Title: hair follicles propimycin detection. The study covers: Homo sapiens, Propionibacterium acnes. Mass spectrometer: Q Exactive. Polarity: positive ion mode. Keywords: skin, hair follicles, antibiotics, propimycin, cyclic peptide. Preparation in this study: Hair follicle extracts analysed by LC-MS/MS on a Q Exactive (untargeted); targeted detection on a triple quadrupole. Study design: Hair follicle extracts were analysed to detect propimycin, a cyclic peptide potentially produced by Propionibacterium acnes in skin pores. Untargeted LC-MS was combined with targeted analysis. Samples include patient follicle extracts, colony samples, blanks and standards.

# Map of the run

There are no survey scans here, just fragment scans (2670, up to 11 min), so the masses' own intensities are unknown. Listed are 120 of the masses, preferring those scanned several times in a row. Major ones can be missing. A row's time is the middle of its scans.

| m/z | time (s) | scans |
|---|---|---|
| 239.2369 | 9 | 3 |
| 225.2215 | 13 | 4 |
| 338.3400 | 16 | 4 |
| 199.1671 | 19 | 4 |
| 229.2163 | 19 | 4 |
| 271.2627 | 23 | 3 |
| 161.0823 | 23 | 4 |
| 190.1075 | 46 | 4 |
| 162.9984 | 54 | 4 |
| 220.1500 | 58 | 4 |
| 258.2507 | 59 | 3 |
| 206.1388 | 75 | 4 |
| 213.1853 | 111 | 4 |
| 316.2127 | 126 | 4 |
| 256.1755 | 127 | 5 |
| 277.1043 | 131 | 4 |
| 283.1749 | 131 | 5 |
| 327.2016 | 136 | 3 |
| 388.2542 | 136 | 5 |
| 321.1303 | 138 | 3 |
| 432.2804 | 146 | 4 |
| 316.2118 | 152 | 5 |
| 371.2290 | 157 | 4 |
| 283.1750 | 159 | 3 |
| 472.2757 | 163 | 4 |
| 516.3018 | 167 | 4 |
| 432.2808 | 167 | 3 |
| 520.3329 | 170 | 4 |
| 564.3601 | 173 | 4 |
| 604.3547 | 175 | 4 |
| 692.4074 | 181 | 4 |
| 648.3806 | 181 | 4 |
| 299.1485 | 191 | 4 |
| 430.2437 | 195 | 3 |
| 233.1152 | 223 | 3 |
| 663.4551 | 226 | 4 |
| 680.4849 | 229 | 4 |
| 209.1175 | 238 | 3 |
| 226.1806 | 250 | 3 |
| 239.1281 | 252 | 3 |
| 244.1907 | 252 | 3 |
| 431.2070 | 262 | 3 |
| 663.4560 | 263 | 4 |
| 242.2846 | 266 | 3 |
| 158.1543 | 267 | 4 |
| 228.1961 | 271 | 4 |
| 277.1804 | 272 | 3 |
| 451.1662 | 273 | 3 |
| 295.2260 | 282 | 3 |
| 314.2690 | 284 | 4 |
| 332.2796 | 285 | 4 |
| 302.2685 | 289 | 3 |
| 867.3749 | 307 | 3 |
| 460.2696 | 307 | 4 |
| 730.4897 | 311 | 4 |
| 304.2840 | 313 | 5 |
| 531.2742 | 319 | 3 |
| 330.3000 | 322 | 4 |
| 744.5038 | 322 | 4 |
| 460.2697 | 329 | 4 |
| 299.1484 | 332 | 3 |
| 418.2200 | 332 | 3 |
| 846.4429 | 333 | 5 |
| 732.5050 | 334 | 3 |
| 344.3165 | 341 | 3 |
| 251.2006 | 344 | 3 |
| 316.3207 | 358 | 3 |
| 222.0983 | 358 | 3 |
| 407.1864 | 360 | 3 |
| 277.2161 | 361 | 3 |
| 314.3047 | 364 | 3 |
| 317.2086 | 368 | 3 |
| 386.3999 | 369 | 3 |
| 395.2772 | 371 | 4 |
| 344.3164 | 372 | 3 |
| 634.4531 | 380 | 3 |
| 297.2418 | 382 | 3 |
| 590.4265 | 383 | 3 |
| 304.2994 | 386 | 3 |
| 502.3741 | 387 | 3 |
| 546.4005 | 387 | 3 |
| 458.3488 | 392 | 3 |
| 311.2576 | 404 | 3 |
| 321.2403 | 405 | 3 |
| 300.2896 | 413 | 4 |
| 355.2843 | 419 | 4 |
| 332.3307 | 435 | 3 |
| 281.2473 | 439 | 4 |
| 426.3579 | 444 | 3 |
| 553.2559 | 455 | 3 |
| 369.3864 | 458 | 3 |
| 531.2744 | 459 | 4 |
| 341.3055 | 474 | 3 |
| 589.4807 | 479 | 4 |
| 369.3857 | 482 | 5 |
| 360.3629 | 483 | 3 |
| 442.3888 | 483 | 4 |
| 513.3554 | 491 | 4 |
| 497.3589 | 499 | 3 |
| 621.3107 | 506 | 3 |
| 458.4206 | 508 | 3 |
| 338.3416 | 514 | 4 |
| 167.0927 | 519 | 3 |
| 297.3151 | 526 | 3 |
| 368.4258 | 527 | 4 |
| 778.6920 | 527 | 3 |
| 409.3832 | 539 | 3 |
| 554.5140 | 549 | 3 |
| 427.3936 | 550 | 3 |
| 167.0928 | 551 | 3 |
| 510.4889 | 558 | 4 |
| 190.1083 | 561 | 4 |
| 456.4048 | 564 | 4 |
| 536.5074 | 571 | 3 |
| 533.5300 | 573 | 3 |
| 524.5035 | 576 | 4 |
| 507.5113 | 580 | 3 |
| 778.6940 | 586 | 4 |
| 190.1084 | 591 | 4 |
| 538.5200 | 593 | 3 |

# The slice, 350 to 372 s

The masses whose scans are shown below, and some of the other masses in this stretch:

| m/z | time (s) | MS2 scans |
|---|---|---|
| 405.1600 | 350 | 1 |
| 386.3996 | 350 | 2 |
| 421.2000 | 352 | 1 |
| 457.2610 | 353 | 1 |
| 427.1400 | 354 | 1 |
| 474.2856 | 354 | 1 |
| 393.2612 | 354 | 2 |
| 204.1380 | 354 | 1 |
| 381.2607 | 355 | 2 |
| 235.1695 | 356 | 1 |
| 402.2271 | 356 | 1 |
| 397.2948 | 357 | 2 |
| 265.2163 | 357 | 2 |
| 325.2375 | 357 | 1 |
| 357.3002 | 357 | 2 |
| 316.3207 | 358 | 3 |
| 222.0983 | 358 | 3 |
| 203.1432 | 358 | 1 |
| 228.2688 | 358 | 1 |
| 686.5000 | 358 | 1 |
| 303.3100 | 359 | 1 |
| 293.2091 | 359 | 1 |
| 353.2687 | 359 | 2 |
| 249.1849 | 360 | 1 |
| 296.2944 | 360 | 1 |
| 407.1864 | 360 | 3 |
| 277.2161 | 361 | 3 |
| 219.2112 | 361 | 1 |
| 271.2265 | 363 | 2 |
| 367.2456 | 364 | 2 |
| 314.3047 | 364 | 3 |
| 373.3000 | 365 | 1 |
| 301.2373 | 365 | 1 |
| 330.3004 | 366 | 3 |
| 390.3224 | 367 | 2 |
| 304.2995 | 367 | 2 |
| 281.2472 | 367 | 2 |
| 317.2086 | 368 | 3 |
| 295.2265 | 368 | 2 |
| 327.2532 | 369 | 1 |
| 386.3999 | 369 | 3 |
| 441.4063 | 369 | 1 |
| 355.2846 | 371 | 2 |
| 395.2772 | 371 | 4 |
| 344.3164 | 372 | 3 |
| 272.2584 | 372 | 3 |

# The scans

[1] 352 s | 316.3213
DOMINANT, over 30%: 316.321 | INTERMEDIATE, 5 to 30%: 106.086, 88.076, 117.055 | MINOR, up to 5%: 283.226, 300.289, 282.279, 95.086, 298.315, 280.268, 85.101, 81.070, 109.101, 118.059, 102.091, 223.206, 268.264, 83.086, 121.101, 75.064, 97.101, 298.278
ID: Tentative composition C19H42NO2+. (p = 0.90).
Peak assignments: 81.070 C6H9+; 83.086 C6H11+; 85.101 C6H13+; 88.076 C4H10NO+; 95.086 C7H11+; 97.101 C7H13+; 102.091 C5H12NO+; 106.086 C4H12NO2+; 109.101 C8H13+; 268.264 C17H34NO+; 282.279 C18H36NO+; 300.289 C18H38NO2+ (CH4 lost); 316.321 precursor

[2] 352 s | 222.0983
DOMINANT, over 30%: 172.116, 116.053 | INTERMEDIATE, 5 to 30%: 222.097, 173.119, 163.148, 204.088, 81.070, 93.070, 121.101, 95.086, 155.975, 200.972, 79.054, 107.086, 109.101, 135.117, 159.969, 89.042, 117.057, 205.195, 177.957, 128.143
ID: Tentative composition C9H20NOS2+. The call may need more than this one scan. (p = 0.81).
Peak assignments: 79.054 C6H7+; 81.070 C6H9+; 89.042 C4H9S+; 93.070 C7H9+; 95.086 C7H11+; 107.086 C8H11+; 109.101 C8H13+; 116.053 C5H10NS+; 128.143 C8H18N+ (CH2OS2 lost); 172.116 C9H18NS+ (H2OS lost); 204.088 C9H18NS2+ (H2O lost); 222.097 precursor
Chance of each structure for C9H19NOS2 [M+H]+: 0.42 hydroxy N,N-dibutylcarbamodithioate, CCCCN(CCCC)C(=S)SO; 0.58 not listed

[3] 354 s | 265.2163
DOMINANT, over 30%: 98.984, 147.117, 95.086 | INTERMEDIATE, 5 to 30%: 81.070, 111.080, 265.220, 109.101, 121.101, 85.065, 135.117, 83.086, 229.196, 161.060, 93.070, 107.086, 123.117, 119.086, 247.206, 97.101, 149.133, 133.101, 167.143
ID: The ion is C17H29O2+. (p = 0.99).
Peak assignments: 81.070 C6H9+; 83.086 C6H11+; 85.065 C5H9O+; 93.070 C7H9+; 95.086 C7H11+; 97.101 C7H13+; 107.086 C8H11+; 109.101 C8H13+; 111.080 C7H11O+; 119.086 C9H11+; 133.101 C10H13+; 147.117 C11H15+; 149.133 C11H17+; 167.143 C11H19O+ (C6H10O lost); 229.196 C17H25+ (2 H2O lost); 247.206 C17H27O+ (H2O lost)

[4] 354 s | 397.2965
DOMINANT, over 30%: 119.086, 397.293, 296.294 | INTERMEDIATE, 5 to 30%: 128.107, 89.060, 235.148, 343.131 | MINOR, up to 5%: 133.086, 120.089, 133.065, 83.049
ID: Low-mass fragments fit 119.086 C9H11+, 89.060 C4H9O2+.

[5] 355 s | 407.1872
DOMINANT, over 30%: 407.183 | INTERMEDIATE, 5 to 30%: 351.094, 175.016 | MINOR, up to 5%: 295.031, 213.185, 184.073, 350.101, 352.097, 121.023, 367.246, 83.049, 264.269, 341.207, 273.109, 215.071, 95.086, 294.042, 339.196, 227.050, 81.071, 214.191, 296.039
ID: Low-mass fragments fit 95.086 C7H11+, 81.071 C6H9+.

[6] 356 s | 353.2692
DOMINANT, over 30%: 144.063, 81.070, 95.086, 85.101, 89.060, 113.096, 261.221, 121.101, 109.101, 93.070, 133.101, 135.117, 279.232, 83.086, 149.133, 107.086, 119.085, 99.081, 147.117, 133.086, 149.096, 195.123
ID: Low-mass fragments fit 149.133 C11H17+, 149.096 C10H13O+, 147.117 C11H15+, 133.101 C10H13+, 133.086 C6H13O3+, 119.085 C9H11+, 109.101 C8H13+, 107.086 C8H11+, 95.086 C7H11+, 93.070 C7H9+, 89.060 C4H9O2+, 85.101 C6H13+, 83.086 C6H11+, 81.070 C6H9+. Often a marker: 133.086 (polyethylene glycol unit), 89.060 (polyethylene glycol unit); isomers are possible.

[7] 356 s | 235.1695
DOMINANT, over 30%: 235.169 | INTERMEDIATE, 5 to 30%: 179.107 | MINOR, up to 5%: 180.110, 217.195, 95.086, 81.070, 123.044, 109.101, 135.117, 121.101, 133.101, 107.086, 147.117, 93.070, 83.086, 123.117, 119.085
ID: Likely 3,5-Ditert-butyl-4-hydroxybenzaldehyde, CC(C)(C)c1cc(C=O)cc(C(C)(C)C)c1O (C15H22O2, [M+H]+). (p = 0.86).
Peak assignments: 81.070 C6H9+; 95.086 C7H11+; 109.101 C8H13+; 123.044 C7H7O2+; 133.101 C10H13+; 179.107 C11H15O2+ (piece *c1cc(C=O)cc(C(C)(C)C)c1O); 235.169 precursor
Chance of each structure for C15H22O2 [M+H]+: 0.86 3,5-Ditert-butyl-4-hydroxybenzaldehyde, CC(C)(C)c1cc(C=O)cc(C(C)(C)C)c1O; 0.05 3,5-Di-tert-butylsalicylaldehyde, CC(C)(C)c1cc(C=O)c(O)c(C(C)(C)C)c1; 0.09 not listed

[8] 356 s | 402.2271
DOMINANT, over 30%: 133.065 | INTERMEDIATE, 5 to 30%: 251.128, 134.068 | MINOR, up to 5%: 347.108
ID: Tentative composition C23H32NO5+. (p = 0.63).
Peak assignments: 133.065 C9H9O+; 251.128 C14H19O4+

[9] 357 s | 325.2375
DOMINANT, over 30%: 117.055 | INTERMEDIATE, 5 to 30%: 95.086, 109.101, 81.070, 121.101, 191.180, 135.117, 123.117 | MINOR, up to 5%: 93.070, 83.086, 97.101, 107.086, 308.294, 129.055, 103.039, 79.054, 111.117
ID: Tentative composition C19H33O4+.
Peak assignments: 81.070 C6H9+; 83.086 C6H11+; 93.070 C7H9+; 95.086 C7H11+; 97.101 C7H13+; 107.086 C8H11+; 109.101 C8H13+; 117.055 C5H9O3+; 191.180 C14H23+

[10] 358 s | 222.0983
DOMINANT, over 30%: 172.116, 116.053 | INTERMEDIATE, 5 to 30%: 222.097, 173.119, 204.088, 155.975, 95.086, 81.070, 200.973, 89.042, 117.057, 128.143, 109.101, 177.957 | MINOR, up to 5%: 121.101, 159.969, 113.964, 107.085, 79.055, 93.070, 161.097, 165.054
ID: Tentative composition C9H20NOS2+. The call may need more than this one scan. (p = 0.81).
Peak assignments: 81.070 C6H9+; 89.042 C4H9S+; 95.086 C7H11+; 107.085 C8H11+; 109.101 C8H13+; 116.053 C5H10NS+; 128.143 C8H18N+ (CH2OS2 lost); 172.116 C9H18NS+ (H2OS lost); 204.088 C9H18NS2+ (H2O lost); 222.097 precursor
Chance of each structure for C9H19NOS2 [M+H]+: 0.42 hydroxy N,N-dibutylcarbamodithioate, CCCCN(CCCC)C(=S)SO; 0.58 not listed

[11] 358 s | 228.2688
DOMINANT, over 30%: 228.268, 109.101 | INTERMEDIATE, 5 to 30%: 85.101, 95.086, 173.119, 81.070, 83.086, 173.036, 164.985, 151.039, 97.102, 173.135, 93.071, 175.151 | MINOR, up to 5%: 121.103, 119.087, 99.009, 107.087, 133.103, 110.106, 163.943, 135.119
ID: The ion is C15H34N+.

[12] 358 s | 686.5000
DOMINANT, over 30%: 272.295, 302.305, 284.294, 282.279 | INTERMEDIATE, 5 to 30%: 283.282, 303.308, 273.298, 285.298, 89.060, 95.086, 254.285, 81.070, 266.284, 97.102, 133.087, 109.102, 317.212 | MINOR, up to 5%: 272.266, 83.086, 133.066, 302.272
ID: Ranked ion formulas (unconfirmed): C41H68NO7+ 0.51. The first would be C41H67NO7 as [M+H]+. Assuming C41H68NO7+: assigned product ions: 317.212 C20H29O3+, 302.305 C18H40NO2+, 284.294 C18H38NO+, 282.279 C18H36NO+, 272.295 C17H38NO+, 266.284 C18H36N+, 254.285 C17H36N+, 95.086 C7H11+, 83.086 C6H11+, 81.070 C6H9+.

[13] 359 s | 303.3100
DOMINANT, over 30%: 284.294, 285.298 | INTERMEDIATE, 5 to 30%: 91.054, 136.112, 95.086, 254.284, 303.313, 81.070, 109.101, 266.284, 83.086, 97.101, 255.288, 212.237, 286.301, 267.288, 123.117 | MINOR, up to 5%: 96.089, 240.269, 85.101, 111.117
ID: Low-mass fragments fit 97.101 C7H13+, 95.086 C7H11+, 91.054 C7H7+, 83.086 C6H11+, 81.070 C6H9+. Often a marker: 91.054 (benzyl or tropylium); isomers are possible.

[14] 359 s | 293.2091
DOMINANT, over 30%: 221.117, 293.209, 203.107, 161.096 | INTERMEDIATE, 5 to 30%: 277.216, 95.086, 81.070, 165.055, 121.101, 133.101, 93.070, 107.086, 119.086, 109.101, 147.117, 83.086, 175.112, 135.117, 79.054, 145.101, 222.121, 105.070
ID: Low-mass fragments fit 147.117 C11H15+, 109.101 C8H13+, 95.086 C7H11+, 93.070 C7H9+, 83.086 C6H11+, 81.070 C6H9+, 79.054 C6H7+.

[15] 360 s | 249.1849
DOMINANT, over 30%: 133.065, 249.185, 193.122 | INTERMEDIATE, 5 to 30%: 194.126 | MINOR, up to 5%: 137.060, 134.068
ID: Tentatively 3',5'-Bis(tert-butyl)-4'-hydroxyacetophenone, CC(=O)c1cc(C(C)(C)C)c(O)c(C(C)(C)C)c1 (C16H24O2, [M+H]+). (p = 0.56).
Peak assignments: 133.065 C9H9O+; 137.060 C8H9O2+; 193.122 C12H17O2+ (C4H8 lost); 249.185 precursor
Chance of each structure for C16H24O2 [M+H]+: 0.56 3',5'-Bis(tert-butyl)-4'-hydroxyacetophenone, CC(=O)c1cc(C(C)(C)C)c(O)c(C(C)(C)C)c1; 0.05 2,5-bis(3-methylbutyl)cyclohexa-2,5-diene-1,4-dione, CC(C)CCC1=CC(=O)C(CCC(C)C)=CC1=O; 0.03 1-(3,5-dibutyl-4-hydroxyphenyl)ethanone, CCCCc1cc(C(C)=O)cc(CCCC)c1O; 0.36 not listed

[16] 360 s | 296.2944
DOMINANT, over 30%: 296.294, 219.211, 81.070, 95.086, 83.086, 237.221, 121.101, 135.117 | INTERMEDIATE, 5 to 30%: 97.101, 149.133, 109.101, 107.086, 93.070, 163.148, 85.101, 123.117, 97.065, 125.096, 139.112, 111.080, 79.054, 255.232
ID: Tentative composition C19H38NO+. (p = 0.76).
Peak assignments: 79.054 C6H7+; 81.070 C6H9+; 83.086 C6H11+; 85.101 C6H13+; 93.070 C7H9+; 95.086 C7H11+; 97.065 C6H9O+; 97.101 C7H13+; 107.086 C8H11+; 109.101 C8H13+; 111.080 C7H11O+; 125.096 C8H13O+; 139.112 C9H15O+; 149.133 C11H17+; 219.211 C16H27+; 237.221 C16H29O+ (C3H9N lost); 296.294 precursor

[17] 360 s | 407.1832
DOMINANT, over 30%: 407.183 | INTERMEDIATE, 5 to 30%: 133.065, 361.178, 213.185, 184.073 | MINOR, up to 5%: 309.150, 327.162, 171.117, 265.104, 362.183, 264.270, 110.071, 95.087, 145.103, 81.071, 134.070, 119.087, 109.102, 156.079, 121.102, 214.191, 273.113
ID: Precursor loses CH2O2 to 361.178. Low-mass fragments fit 171.117 C13H15+.

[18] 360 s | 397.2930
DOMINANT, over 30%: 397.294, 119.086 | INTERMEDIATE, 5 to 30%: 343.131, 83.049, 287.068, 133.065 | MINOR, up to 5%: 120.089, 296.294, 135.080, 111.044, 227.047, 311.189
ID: A weak lead: MG 18:0;O, C21H42O5, [M+Na]+. This ion alone may not settle the call. (p = 0.63).
Peak assignments: 83.049 C5H7O+; 119.086 C9H11+; 133.065 C9H9O+; 397.294 precursor

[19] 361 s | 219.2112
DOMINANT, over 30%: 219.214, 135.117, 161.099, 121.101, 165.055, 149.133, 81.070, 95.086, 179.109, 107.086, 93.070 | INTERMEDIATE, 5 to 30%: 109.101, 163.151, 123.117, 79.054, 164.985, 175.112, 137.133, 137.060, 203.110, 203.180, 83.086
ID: Low-mass fragments fit 149.133 C11H17+, 137.133 C10H17+, 109.101 C8H13+, 107.086 C8H11+, 95.086 C7H11+, 93.070 C7H9+, 83.086 C6H11+, 81.070 C6H9+, 79.054 C6H7+.

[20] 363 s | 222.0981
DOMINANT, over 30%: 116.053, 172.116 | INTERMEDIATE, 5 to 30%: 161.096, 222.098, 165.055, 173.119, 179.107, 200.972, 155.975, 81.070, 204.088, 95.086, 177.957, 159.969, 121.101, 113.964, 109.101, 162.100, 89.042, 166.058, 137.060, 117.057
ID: Tentative composition C9H20NOS2+. The call may need more than this one scan. (p = 0.81).
Peak assignments: 81.070 C6H9+; 89.042 C4H9S+; 95.086 C7H11+; 109.101 C8H13+; 116.053 C5H10NS+; 172.116 C9H18NS+ (H2OS lost); 204.088 C9H18NS2+ (H2O lost); 222.098 precursor
Chance of each structure for C9H19NOS2 [M+H]+: 0.42 hydroxy N,N-dibutylcarbamodithioate, CCCCN(CCCC)C(=S)SO; 0.58 not listed

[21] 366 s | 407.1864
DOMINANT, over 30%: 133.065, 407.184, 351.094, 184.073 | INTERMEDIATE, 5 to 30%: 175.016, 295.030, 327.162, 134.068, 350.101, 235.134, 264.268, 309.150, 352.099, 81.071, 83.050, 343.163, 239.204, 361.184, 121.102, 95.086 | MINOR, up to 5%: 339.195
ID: Low-mass fragments fit 95.086 C7H11+, 83.050 C5H7O+, 81.071 C6H9+.

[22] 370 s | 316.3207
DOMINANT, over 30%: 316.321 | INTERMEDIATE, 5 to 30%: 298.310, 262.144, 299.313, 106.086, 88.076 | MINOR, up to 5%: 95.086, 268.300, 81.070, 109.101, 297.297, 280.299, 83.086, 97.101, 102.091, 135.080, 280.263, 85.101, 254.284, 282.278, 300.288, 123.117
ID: Tentative composition C19H42NO2+. This scan alone may not settle the call. (p = 0.76).
Peak assignments: 81.070 C6H9+; 83.086 C6H11+; 85.101 C6H13+; 88.076 C4H10NO+; 95.086 C7H11+; 97.101 C7H13+; 102.091 C5H12NO+; 106.086 C4H12NO2+; 109.101 C8H13+; 254.284 C17H36N+ (C2H6O2 lost); 268.300 C18H38N+ (CH4O2 lost); 280.299 C19H38N+ (2 H2O lost); 282.278 C18H36NO+; 298.310 C19H40NO+ (H2O lost); 300.288 C18H38NO2+ (CH4 lost); 316.321 precursor

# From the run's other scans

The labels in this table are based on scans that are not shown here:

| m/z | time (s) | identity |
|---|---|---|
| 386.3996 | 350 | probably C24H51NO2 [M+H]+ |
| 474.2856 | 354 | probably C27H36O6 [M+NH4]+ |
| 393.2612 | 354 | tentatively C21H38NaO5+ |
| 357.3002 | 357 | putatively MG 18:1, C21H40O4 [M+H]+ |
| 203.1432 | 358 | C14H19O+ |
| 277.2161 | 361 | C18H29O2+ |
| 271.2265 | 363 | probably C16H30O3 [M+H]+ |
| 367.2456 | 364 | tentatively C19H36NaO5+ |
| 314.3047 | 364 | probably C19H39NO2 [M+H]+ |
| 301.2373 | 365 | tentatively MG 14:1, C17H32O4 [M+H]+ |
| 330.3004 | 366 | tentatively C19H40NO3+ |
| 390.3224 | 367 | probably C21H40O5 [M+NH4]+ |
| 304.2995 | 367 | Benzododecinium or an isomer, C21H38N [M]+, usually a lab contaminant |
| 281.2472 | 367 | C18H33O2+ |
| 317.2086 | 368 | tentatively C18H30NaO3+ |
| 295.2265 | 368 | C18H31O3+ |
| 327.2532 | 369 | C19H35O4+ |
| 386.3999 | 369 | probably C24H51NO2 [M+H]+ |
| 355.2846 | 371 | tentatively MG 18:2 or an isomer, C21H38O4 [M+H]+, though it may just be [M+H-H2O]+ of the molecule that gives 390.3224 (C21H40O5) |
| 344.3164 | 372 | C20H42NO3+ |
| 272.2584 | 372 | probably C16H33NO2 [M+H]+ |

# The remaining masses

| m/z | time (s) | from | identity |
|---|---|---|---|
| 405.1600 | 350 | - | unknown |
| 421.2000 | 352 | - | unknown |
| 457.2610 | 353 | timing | probably [M+H]+ of the molecule that gives 474.2856 (C27H36O6) |
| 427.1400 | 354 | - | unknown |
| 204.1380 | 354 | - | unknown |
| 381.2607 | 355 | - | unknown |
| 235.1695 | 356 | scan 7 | likely 3,5-Ditert-butyl-4-hydroxybenzaldehyde, C15H22O2 [M+H]+, usually a lab contaminant |
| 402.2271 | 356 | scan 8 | tentatively C23H32NO5+ |
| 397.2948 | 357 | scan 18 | tentatively MG 18:0;O, C21H42O5 [M+Na]+ |
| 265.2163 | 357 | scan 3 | C17H29O2+ |
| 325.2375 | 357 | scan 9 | tentatively C19H33O4+ |
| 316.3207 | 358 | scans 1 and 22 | tentatively C19H42NO2+ |
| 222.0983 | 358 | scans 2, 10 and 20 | tentatively C9H20NOS2+ |
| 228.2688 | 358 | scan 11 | probably C15H34N+ |
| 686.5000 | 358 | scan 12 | unknown |
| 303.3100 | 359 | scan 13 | unknown |
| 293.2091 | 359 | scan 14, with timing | probably [M+Na]+ of the molecule that gives 271.2265 (C16H30O3) |
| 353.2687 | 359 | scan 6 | unknown |
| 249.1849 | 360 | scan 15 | tentatively 3',5'-Bis(tert-butyl)-4'-hydroxyacetophenone, C16H24O2 [M+H]+, usually a lab contaminant |
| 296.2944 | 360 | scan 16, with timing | probably [M+H-H2O]+ of the molecule that gives 314.3047 (C19H39NO2) |
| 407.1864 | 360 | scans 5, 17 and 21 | unknown |
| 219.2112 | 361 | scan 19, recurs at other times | unknown (perhaps background, or a peak's tail) |
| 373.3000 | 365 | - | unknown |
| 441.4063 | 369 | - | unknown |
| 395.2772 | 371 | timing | probably [M+Na]+ of the molecule that gives 390.3224 (C21H40O5) |

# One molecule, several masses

- At 354 s, 2 masses probably come from one molecule, C27H36O6: 474.2856 [M+NH4]+ and 457.2610 [M+H]+.
- At 363 s, 2 masses probably come from one molecule, C16H30O3: 271.2265 [M+H]+ and 293.2091 [M+Na]+.
- At 364 s, 2 masses probably come from one molecule, C19H39NO2: 314.3047 [M+H]+ and 296.2944 [M+H-H2O]+.
- At 367 s, 2 masses probably come from one molecule, C21H40O5: 390.3224 [M+NH4]+ and 395.2772 [M+Na]+.